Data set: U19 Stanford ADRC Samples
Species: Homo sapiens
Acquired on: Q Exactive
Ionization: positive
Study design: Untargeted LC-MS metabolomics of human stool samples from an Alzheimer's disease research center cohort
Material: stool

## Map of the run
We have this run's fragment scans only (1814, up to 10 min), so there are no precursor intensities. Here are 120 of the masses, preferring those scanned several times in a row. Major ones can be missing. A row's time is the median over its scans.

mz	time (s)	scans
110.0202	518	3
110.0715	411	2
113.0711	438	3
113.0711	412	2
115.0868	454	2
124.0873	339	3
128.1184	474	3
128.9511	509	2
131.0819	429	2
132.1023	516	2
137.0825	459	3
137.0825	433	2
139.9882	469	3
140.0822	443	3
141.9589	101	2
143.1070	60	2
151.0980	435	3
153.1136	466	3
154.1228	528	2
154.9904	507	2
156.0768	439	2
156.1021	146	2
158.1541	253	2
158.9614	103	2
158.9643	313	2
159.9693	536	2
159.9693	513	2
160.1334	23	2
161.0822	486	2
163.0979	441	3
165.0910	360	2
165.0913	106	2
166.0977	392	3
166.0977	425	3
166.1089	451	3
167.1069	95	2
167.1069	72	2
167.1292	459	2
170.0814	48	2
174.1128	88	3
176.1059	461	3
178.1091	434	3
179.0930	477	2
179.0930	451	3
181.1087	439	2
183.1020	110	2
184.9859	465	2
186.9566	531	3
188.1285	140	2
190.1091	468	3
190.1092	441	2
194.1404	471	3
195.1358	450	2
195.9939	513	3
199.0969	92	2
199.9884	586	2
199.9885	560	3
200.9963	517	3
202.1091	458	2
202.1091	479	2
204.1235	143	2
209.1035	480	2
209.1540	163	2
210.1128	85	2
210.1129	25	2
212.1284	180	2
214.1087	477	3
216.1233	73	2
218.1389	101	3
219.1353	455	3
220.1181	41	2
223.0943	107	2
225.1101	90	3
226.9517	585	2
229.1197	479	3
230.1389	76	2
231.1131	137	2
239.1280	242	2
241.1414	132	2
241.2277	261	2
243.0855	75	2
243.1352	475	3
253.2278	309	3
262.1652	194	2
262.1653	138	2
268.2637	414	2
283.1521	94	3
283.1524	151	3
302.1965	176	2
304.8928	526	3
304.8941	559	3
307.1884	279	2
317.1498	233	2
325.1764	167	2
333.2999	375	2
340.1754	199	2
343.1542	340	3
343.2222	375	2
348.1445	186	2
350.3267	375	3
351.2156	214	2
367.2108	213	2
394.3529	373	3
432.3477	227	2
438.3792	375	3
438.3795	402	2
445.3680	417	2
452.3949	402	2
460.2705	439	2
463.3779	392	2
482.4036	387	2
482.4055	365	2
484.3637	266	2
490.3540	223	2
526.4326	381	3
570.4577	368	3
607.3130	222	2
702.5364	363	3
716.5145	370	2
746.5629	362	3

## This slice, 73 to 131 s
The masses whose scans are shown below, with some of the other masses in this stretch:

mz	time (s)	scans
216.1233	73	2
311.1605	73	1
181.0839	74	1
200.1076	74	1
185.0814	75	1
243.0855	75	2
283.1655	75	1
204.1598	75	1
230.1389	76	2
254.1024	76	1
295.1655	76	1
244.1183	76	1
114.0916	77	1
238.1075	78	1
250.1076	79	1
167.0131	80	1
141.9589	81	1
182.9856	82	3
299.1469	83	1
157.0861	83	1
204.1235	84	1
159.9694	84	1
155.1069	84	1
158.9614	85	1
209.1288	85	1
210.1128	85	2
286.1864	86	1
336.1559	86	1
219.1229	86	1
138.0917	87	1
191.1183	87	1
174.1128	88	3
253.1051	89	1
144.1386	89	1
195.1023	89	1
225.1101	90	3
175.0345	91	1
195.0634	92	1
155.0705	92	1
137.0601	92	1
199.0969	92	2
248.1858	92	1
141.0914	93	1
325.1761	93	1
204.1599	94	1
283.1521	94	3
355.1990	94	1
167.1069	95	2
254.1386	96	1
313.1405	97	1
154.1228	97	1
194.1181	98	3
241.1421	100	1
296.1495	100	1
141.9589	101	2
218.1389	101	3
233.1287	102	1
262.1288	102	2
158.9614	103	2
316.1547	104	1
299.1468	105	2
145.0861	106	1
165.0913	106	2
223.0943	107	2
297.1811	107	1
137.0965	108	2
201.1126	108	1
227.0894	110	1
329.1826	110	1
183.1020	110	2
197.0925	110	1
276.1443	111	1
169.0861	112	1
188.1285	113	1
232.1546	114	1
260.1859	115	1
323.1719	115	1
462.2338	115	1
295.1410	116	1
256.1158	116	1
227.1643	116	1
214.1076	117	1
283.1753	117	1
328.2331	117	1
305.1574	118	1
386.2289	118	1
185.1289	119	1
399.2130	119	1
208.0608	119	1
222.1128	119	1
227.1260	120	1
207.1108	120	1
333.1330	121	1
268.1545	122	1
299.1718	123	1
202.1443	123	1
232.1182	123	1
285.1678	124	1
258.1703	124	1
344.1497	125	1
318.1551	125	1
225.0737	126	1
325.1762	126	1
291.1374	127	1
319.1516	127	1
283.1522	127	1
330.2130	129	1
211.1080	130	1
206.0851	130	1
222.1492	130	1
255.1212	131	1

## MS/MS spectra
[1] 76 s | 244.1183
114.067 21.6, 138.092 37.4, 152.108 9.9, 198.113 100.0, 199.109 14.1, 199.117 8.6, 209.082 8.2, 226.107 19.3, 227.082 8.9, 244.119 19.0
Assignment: C11H18NO5+; most likely C11H17NO5 as [M+H]+. No structure assigned.
Candidates for C11H17NO5 [M+H]+, with the chance of each:
- CC(C)C(NC(=O)CC=CCC(=O)O)C(=O)O (in silico): 0.11
- other: 0.89
Peak assignments:
- 244.119 C11H18NO5+ (precursor)
- 226.107 C11H16NO4+
- 209.082 C11H13O4+
- 198.113 C10H16NO3+
- 152.108 C9H14NO+
- 138.092 C8H12NO+

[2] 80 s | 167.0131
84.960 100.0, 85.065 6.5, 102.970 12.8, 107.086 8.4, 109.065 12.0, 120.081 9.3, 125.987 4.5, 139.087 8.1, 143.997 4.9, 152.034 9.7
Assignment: Reads as calcium adduct ion (CaC5H7N2O2+).

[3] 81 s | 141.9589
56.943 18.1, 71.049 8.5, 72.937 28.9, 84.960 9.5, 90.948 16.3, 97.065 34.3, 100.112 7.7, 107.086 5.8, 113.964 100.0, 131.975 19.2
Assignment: Reads as iron adduct ion (FeC3H4NO2+).

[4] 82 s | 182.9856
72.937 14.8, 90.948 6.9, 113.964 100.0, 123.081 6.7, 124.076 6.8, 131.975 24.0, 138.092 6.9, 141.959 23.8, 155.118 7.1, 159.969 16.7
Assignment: Reads as inorganic or metal-containing ion.

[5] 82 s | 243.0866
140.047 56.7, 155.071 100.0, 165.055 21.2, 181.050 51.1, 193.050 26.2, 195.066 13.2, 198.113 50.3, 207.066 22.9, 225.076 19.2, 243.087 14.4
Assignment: Tentatively 2,3-dihydroxy-1-(4-hydroxy-3,5-dimethoxyphenyl)propan-1-one, COc1cc(C(=O)C(O)CO)cc(OC)c1O or a related isomer (C11H14O6, [M+H]+). Likely class: Organooxygen compounds.
Candidates for C11H14O6 [M+H]+, with the chance of each:
- 2,3-dihydroxy-1-(4-hydroxy-3,5-dimethoxyphenyl)propan-1-one, COc1cc(C(=O)C(O)CO)cc(OC)c1O: 0.42
- other: 0.58
Peak assignments:
- 243.087 C11H15O6+ (precursor)
- 225.076 C11H13O5+
- 207.066 C11H11O4+
- 195.066 C10H11O4+
- 193.050 C10H9O4+
- 181.050 C9H9O4+
- 165.055 C9H9O3+
- 155.071 C8H11O3+
- 140.047 C7H8O3+•

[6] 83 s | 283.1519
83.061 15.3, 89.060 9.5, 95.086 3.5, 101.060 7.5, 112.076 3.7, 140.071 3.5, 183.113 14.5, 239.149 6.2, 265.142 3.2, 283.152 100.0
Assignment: Ion formula probably C13H24NaO5+. The call may need more than this one scan.

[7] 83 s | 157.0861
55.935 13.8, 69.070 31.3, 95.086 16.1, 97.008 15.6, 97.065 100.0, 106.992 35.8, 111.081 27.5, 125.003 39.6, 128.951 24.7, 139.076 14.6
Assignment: C8H13O3+; most likely C8H12O3 as [M+H]+. No structure assigned.
Peak assignments:
- 139.076 C8H11O2+
- 111.081 C7H11O+
- 97.065 C6H9O+
- 95.086 C7H11+
- 69.070 C5H9+

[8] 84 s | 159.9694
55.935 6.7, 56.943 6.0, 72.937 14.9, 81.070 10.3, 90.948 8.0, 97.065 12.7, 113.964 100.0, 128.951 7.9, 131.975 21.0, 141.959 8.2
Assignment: Reads as inorganic or metal-containing ion.

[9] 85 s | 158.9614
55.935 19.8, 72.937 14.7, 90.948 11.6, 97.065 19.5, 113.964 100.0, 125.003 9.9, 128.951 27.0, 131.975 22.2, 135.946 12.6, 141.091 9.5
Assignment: Reads as salt cluster ion.

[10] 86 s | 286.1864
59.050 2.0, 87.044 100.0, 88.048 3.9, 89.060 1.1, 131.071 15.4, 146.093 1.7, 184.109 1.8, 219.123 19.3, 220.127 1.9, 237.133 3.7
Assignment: C11H28NO7+; most likely C11H24O7 as [M+NH4]+. No structure assigned.
Candidates for C11H24O7 [M+NH4]+, with the chance of each:
- COC(O)COCCOCCOCCOCCO: 0.15
- other: 0.85
Peak assignments:
- 219.123 C10H19O5+
- 131.071 C6H11O3+
- 87.044 C4H7O2+

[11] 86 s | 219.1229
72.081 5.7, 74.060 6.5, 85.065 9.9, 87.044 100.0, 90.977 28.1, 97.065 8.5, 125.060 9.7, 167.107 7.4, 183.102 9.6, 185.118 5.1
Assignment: C10H19O5+; most likely C10H18O5 as [M+H]+. No structure assigned.
Peak assignments:
- 183.102 C10H15O3+
- 125.060 C7H9O2+
- 97.065 C6H9O+
- 87.044 C4H7O2+
- 85.065 C5H9O+

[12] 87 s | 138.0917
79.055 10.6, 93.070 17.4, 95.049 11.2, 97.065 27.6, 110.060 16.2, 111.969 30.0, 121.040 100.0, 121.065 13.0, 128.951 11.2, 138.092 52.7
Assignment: Ion formula probably C8H12NO+.

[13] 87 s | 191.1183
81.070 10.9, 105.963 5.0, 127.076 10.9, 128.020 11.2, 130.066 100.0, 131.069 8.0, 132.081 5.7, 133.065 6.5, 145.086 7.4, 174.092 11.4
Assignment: Composition C11H15N2O+; not identified further. Likely class: Indoles and derivatives.
Peak assignments:
- 174.092 C11H12NO+
- 133.065 C9H9O+
- 132.081 C9H10N+
- 130.066 C9H8N+
- 81.070 C6H9+

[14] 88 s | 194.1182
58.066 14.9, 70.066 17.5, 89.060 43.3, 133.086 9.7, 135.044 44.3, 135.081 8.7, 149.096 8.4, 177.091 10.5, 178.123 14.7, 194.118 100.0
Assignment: C11H16NO2+; most likely C11H15NO2 as [M+H]+. No structure assigned.
Peak assignments:
- 194.118 C11H16NO2+ (precursor)
- 177.091 C11H13O2+
- 149.096 C10H13O+
- 135.081 C9H11O+
- 135.044 C8H7O2+
- 70.066 C4H8N+
- 58.066 C3H8N+

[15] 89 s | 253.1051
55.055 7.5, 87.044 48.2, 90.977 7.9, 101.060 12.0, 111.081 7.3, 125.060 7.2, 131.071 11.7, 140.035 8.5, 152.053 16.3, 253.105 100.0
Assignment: C11H18NaO5+; most likely C11H18O5 as [M+Na]+. No structure assigned. Another ion of the same compound would help confirm this.
Peak assignments:
- 253.105 C11H18NaO5+ (precursor)
- 131.071 C6H11O3+
- 125.060 C7H9O2+
- 111.081 C7H11O+
- 101.060 C5H9O2+
- 87.044 C4H7O2+
- 55.055 C4H7+

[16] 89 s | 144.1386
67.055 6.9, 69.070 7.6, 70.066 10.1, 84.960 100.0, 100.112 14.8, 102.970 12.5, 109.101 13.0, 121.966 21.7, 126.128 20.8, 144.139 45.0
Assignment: C8H18NO+; most likely C8H17NO as [M+H]+. No structure assigned. Much of the strong signal is not assigned to this ion.

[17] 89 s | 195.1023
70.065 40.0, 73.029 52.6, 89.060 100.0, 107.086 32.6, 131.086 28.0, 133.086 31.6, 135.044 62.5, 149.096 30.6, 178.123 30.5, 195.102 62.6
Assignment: Losses from the precursor: CH2O2 to 149.096, CH2O2 + H2O to 131.086. Low-mass fragments fit 149.096 C10H13O+, 131.086 C10H11+, 107.086 C8H11+, 89.060 C4H9O2+, 73.029 C3H5O2+, 70.065 C4H8N+. Possible markers: 89.060 (polyethylene glycol unit), 70.065 (proline immonium). No confident formula. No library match.

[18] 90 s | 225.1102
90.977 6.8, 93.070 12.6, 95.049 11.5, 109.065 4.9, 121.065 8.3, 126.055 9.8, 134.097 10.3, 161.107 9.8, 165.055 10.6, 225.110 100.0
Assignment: C10H18NaO4+; most likely C10H18O4 as [M+Na]+. No structure assigned.
Peak assignments:
- 225.110 C10H18NaO4+ (precursor)
- 121.065 C8H9O+
- 109.065 C7H9O+
- 95.049 C6H7O+
- 93.070 C7H9+

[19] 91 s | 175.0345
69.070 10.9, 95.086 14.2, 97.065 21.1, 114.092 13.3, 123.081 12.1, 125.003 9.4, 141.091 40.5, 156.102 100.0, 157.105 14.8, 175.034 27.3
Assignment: No confident formula. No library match.

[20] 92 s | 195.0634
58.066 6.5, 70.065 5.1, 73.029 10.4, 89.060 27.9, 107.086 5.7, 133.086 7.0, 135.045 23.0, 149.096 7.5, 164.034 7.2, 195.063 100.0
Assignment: Low-mass fragments fit 107.086 C8H11+, 89.060 C4H9O2+, 73.029 C3H5O2+, 58.066 C3H8N+. Possible markers: 89.060 (polyethylene glycol unit). No confident formula. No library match.

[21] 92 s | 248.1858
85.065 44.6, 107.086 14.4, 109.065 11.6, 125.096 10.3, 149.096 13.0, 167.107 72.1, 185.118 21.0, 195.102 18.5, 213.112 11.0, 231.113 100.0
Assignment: Ion formula probably C12H26NO4+.
Peak assignments:
- 185.118 C10H17O3+
- 167.107 C10H15O2+
- 149.096 C10H13O+
- 125.096 C8H13O+
- 109.065 C7H9O+
- 107.086 C8H11+
- 85.065 C5H9O+

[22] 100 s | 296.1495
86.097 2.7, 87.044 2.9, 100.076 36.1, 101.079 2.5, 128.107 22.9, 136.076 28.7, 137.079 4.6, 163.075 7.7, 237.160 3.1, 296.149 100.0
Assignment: C15H22NO5+; most likely C15H21NO5 as [M+H]+. No structure assigned.
Peak assignments:
- 296.149 C15H22NO5+ (precursor)
- 163.075 C10H11O2+
- 136.076 C8H10NO+
- 128.107 C7H14NO+
- 100.076 C5H10NO+
- 87.044 C4H7O2+
- 86.097 C5H12N+

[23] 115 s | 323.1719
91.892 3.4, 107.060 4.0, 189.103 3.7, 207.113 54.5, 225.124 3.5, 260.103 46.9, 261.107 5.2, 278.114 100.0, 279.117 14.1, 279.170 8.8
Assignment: Losses from the precursor: C2H7N to 278.114. Candidate ion formulas, none certain: C15H23N4O4+ 0.27. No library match.

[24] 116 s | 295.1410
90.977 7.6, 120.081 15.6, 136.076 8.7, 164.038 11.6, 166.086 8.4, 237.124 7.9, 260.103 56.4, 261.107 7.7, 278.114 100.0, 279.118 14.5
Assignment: C13H19N4O4+; most likely C13H15N3O4 as [M+NH4]+. No structure assigned. This scan alone may not settle the call.
Peak assignments:
- 278.114 C13H16N3O4+
- 260.103 C13H14N3O3+
- 237.124 C12H17N2O3+
- 166.086 C9H12NO2+
- 136.076 C8H10NO+
- 120.081 C8H10N+

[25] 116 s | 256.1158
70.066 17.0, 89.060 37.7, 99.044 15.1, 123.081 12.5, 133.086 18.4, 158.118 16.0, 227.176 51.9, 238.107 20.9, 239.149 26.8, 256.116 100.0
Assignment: Ion formula probably C10H19NNaO5+. This scan alone may not settle the call.
Peak assignments:
- 256.116 C10H19NNaO5+ (precursor)
- 158.118 C8H16NO2+
- 133.086 C6H13O3+
- 123.081 C8H11O+
- 99.044 C5H7O2+
- 89.060 C4H9O2+
- 70.066 C4H8N+

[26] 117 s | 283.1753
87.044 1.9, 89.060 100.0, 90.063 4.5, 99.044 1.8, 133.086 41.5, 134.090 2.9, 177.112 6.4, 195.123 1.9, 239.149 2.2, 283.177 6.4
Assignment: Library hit: Hexaethylene glycol; C12H26O7; [M+H]+; OCCOCCOCCOCCOCCOCCO. Compound class: Organic oxygen compounds / Organooxygen compounds.
Peak assignments:
- 283.177 C12H27O7+ (precursor)
- 239.149 C10H23O6+
- 195.123 C8H19O5+ (*OCCOCCOCCOCCO)
- 177.112 C8H17O4+ (*CCOCCOCCOCCO)
- 133.086 C6H13O3+ (*CCOCCOCCO)
- 89.060 C4H9O2+ (*CCOCCO)
- 87.044 C4H7O2+

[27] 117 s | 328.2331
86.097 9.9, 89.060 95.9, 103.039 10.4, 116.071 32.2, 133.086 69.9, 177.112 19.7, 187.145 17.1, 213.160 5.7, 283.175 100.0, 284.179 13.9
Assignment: Ion formula probably C14H34NO7+.
Peak assignments:
- 283.175 C12H27O7+
- 177.112 C8H17O4+
- 133.086 C6H13O3+
- 103.039 C4H7O3+
- 89.060 C4H9O2+

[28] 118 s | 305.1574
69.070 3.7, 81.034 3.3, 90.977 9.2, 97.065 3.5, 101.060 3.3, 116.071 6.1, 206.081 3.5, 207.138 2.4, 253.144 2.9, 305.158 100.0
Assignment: Appears at about the same time as scan 26, and the two masses fit one molecule, C12H26O7, as [M+H]+ there and [M+Na]+ here. That would make the ion C12H26NaO7+.

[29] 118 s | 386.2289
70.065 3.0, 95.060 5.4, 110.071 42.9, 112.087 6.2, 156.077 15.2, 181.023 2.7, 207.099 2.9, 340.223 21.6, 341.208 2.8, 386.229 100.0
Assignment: Ion formula probably C18H32N3O6+. Likely class: Carboxylic acids and derivatives.
Peak assignments:
- 386.229 C18H32N3O6+ (precursor)
- 341.208 C17H29N2O5+
- 340.223 C17H30N3O4+
- 207.099 C7H15N2O5+
- 156.077 C6H10N3O2+
- 112.087 C5H10N3+
- 110.071 C5H8N3+
- 95.060 C5H7N2+
- 70.065 C4H8N+

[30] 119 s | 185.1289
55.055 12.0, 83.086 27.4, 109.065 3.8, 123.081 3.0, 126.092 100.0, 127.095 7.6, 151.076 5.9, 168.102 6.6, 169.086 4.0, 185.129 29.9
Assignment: Composition C9H17N2O2+; not identified further.
Peak assignments:
- 185.129 C9H17N2O2+ (precursor)
- 168.102 C9H14NO2+
- 126.092 C7H12NO+
- 83.086 C6H11+
- 55.055 C4H7+

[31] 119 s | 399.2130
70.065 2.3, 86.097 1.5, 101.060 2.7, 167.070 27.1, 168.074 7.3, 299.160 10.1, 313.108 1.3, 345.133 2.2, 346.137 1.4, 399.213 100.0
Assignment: Low-mass fragments fit 101.060 C5H9O2+, 86.097 C5H12N+, 70.065 C4H8N+. Candidate ion formulas, none certain: C19H31N2O7+ 0.47. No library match.

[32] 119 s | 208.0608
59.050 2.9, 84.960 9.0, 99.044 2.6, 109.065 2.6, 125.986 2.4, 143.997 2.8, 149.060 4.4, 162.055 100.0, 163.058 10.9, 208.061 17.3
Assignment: C10H10NO4+; most likely C10H9NO4 as [M+H]+. No structure assigned.
Peak assignments:
- 208.061 C10H10NO4+ (precursor)
- 162.055 C9H8NO2+
- 149.060 C9H9O2+

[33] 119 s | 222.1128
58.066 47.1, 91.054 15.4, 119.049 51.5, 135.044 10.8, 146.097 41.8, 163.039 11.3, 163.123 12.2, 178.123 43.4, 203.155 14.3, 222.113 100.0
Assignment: Ion formula probably C12H16NO3+.
Peak assignments:
- 222.113 C12H16NO3+ (precursor)
- 178.123 C11H16NO+
- 163.039 C9H7O3+
- 146.097 C10H12N+
- 135.044 C8H7O2+
- 119.049 C8H7O+
- 91.054 C7H7+
- 58.066 C3H8N+

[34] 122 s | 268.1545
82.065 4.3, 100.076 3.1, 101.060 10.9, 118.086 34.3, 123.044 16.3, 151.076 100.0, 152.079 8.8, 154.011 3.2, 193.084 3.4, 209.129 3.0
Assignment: Composition C14H22NO4+; not identified further.
Peak assignments:
- 151.076 C9H11O2+
- 123.044 C7H7O2+
- 118.086 C5H12NO2+
- 101.060 C5H9O2+
- 82.065 C5H8N+

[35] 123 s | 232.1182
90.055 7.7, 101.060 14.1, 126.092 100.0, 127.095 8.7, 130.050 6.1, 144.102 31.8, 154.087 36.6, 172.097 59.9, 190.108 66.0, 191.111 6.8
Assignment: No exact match. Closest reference: a known compound, CC(=O)OC(C)C(NC(C)C(=O)O)C(=O)O ([M+H]+ 234.0972), shifted by -1.9793 (+CH2 -O). So [M+H]+ of C10H17NO5. The link is tentative.
Peak assignments:
- 190.108 C8H16NO4+
- 172.097 C8H14NO3+
- 154.087 C8H12NO2+
- 144.102 C7H14NO2+
- 130.050 C5H8NO3+
- 126.092 C7H12NO+

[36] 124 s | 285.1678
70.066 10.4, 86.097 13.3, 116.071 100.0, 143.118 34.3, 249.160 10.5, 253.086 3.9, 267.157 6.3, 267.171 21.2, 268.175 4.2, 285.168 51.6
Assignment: Candidate ion formulas, none certain: C11H21N6O3+ 0.52. Top candidate: [M+H]+ of C11H20N6O3. If C11H21N6O3+: peaks explained: 267.157 C11H19N6O2+, 143.118 C7H15N2O+, 116.071 C5H10NO2+, 86.097 C5H12N+, 70.066 C4H8N+. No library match.

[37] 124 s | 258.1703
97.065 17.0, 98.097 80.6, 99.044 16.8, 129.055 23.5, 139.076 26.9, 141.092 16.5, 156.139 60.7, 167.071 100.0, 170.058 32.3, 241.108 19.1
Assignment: Composition C13H24NO4+; not identified further.
Peak assignments:
- 170.058 C8H10O4+•
- 156.139 C9H18NO+
- 141.092 C8H13O2+
- 139.076 C8H11O2+
- 129.055 C6H9O3+
- 99.044 C5H7O2+
- 97.065 C6H9O+

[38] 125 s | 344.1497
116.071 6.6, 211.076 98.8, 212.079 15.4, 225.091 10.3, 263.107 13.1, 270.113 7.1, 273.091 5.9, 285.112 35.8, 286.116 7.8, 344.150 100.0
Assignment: Ion formula probably C19H22NO5+.
Peak assignments:
- 344.150 C19H22NO5+ (precursor)
- 285.112 C17H17O4+
- 273.091 C19H13O2+
- 270.113 C16H16NO3+
- 263.107 C18H15O2+
- 225.091 C15H13O2+
- 211.076 C14H11O2+
- 116.071 C5H10NO2+

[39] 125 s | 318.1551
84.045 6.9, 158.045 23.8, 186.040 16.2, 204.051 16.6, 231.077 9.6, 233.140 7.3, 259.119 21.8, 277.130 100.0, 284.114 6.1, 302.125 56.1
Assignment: Composition C14H24NO7+; not identified further.
Peak assignments:
- 302.125 C13H20NO7+
- 284.114 C13H18NO6+
- 277.130 C12H21O7+
- 259.119 C12H19O6+
- 233.140 C11H21O5+
- 204.051 C7H10NO6+
- 186.040 C7H8NO5+
- 158.045 C6H8NO4+
- 84.045 C4H6NO+

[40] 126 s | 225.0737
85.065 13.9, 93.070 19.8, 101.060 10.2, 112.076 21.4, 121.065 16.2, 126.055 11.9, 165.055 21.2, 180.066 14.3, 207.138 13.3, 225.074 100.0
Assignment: Low-mass fragments fit 93.070 C7H9+, 85.065 C5H9O+. No confident formula. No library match.

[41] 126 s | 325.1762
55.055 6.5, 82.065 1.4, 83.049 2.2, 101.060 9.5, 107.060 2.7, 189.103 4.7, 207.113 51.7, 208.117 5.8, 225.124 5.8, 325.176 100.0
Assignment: Ion formula probably C16H25N2O5+. This scan alone may not settle the call.
Peak assignments:
- 325.176 C16H25N2O5+ (precursor)
- 225.124 C11H17N2O3+
- 207.113 C11H15N2O2+
- 189.103 C11H13N2O+
- 107.060 C6H7N2+
- 101.060 C5H9O2+
- 83.049 C5H7O+
- 55.055 C4H7+

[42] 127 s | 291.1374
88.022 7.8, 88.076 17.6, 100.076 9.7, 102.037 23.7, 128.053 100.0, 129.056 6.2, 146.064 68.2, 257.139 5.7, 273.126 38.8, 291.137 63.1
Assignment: C12H23N2O4S+; most likely C12H22N2O4S as [M+H]+. No structure assigned. This scan alone may not settle the call.
Peak assignments:
- 291.137 C12H23N2O4S+ (precursor)
- 273.126 C12H21N2O3S+
- 146.064 C6H12NOS+
- 128.053 C6H10NS+
- 102.037 C4H8NS+
- 100.076 C5H10NO+
- 88.076 C4H10NO+
- 88.022 C3H6NS+

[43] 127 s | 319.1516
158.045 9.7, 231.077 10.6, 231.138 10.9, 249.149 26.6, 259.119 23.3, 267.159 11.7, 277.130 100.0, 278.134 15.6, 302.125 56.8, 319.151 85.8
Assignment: Ion formula probably C14H19N6O3+. This scan alone may not settle the call.
Peak assignments:
- 319.151 C14H19N6O3+ (precursor)
- 302.125 C14H16N5O3+
- 277.130 C13H17N4O3+
- 259.119 C13H15N4O2+
- 249.149 C13H19N3O2+•
- 231.138 C13H17N3O+•
- 231.077 C12H11N2O3+

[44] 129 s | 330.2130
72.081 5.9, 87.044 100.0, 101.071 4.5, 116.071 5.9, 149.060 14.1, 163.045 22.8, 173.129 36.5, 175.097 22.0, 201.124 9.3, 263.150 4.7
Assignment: Ion formula probably C14H28N5O4+. The call may need more than this one scan.
Peak assignments:
- 263.150 C13H19N4O2+
- 201.124 C9H17N2O3+
- 175.097 C8H15O4+
- 173.129 C8H17N2O2+
- 149.060 C9H9O2+
- 116.071 C5H10NO2+
- 101.071 C4H9N2O+
- 87.044 C4H7O2+
- 72.081 C4H10N+

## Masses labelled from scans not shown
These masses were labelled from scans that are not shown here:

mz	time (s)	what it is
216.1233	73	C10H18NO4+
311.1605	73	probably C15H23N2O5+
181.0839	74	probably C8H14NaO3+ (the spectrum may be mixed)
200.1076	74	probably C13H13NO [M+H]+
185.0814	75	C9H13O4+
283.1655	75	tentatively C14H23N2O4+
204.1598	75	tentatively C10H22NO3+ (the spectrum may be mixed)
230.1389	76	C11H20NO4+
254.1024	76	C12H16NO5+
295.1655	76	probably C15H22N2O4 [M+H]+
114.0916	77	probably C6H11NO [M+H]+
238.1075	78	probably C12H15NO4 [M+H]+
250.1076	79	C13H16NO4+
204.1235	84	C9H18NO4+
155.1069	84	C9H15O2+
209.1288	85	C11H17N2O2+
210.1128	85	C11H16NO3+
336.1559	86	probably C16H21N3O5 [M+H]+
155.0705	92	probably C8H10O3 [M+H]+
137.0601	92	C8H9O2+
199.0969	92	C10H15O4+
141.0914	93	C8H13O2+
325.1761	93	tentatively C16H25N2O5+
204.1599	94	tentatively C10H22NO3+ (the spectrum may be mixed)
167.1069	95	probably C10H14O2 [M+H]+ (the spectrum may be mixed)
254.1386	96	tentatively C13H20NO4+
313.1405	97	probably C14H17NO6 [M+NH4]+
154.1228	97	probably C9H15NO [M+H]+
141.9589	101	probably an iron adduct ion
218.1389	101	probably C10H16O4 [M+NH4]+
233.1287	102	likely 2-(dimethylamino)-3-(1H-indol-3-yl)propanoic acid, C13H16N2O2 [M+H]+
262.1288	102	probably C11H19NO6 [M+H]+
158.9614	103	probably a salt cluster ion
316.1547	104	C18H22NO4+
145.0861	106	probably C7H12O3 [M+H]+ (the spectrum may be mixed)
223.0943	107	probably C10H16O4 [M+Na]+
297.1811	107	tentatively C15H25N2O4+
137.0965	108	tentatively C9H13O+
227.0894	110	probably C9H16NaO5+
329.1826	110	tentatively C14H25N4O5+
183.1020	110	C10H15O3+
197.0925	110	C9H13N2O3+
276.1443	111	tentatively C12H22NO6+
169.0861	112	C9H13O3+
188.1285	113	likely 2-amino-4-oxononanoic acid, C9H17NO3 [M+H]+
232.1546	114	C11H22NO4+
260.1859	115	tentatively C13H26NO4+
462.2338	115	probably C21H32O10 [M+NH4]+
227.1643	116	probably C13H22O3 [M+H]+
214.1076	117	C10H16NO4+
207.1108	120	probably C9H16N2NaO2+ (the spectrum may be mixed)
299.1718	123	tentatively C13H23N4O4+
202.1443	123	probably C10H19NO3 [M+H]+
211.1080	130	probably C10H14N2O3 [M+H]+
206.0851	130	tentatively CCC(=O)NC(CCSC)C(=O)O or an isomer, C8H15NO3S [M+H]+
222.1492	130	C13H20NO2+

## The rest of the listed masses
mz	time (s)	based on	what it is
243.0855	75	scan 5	tentatively 2,3-dihydroxy-1-(4-hydroxy-3,5-dimethoxyphenyl)propan-1-one or an isomer, C11H14O6 [M+H]+
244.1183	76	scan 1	probably C11H17NO5 [M+H]+
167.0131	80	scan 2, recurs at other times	probably a calcium adduct ion (perhaps background, or a peak's tail)
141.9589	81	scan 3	probably an iron adduct ion
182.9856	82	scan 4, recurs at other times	probably an inorganic or metal-containing ion (perhaps background, or a peak's tail)
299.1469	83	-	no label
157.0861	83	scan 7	probably C8H12O3 [M+H]+
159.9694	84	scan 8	probably an inorganic or metal-containing ion
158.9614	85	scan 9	probably a salt cluster ion
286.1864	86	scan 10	probably C11H24O7 [M+NH4]+
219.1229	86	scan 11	probably C10H18O5 [M+H]+
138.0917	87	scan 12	tentatively C8H12NO+
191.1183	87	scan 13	C11H15N2O+
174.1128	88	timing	probably [M+NH4]+ of the molecule that gives 157.0861 (C8H12O3)
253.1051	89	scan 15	probably C11H18O5 [M+Na]+
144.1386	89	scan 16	probably C8H17NO [M+H]+ (the spectrum may be mixed)
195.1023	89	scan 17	no label
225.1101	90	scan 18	probably C10H18O4 [M+Na]+
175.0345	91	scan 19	no label
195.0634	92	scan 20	no label
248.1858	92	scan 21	tentatively C12H26NO4+
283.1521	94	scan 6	tentatively C13H24NaO5+
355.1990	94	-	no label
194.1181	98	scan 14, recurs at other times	probably C11H15NO2 [M+H]+ (perhaps background, or a peak's tail)
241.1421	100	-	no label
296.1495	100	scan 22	probably C15H21NO5 [M+H]+
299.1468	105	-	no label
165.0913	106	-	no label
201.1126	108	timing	probably [M+H]+ of the molecule that gives 223.0943 (C10H16O4)
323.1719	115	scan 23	no label
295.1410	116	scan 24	probably C13H15N3O4 [M+NH4]+
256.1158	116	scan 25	tentatively C10H19NNaO5+
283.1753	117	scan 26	putatively Hexaethylene glycol, C12H26O7 [M+H]+, usually a lab contaminant
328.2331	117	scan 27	tentatively C14H34NO7+
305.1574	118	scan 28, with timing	probably [M+Na]+ of the molecule that gives 283.1753 (putatively Hexaethylene glycol), usually a lab contaminant
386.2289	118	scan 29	tentatively C18H32N3O6+
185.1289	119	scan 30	C9H17N2O2+
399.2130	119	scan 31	no label
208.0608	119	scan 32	probably C10H9NO4 [M+H]+
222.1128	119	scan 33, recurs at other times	tentatively C12H16NO3+ (perhaps background, or a peak's tail)
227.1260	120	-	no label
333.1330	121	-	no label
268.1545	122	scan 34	C14H22NO4+
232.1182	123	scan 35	probably C10H17NO5 [M+H]+
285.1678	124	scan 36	no label
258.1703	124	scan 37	C13H24NO4+
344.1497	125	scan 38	tentatively C19H22NO5+
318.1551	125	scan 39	C14H24NO7+
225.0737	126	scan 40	no label
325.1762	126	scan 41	tentatively C16H25N2O5+
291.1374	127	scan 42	probably C12H22N2O4S [M+H]+
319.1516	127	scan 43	tentatively C14H19N6O3+
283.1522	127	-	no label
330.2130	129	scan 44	tentatively C14H28N5O4+
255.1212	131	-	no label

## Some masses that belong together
- At 83 s, 2 masses probably come from one molecule, C8H12O3: 157.0861 [M+H]+ and 174.1128 [M+NH4]+.
- At 107 s, 2 masses probably come from one molecule, C10H16O4: 223.0943 [M+Na]+ and 201.1126 [M+H]+.
- At 117 s, 2 masses probably come from one molecule, putatively Hexaethylene glycol (C12H26O7), usually a lab contaminant: 283.1753 [M+H]+ and 305.1574 [M+Na]+.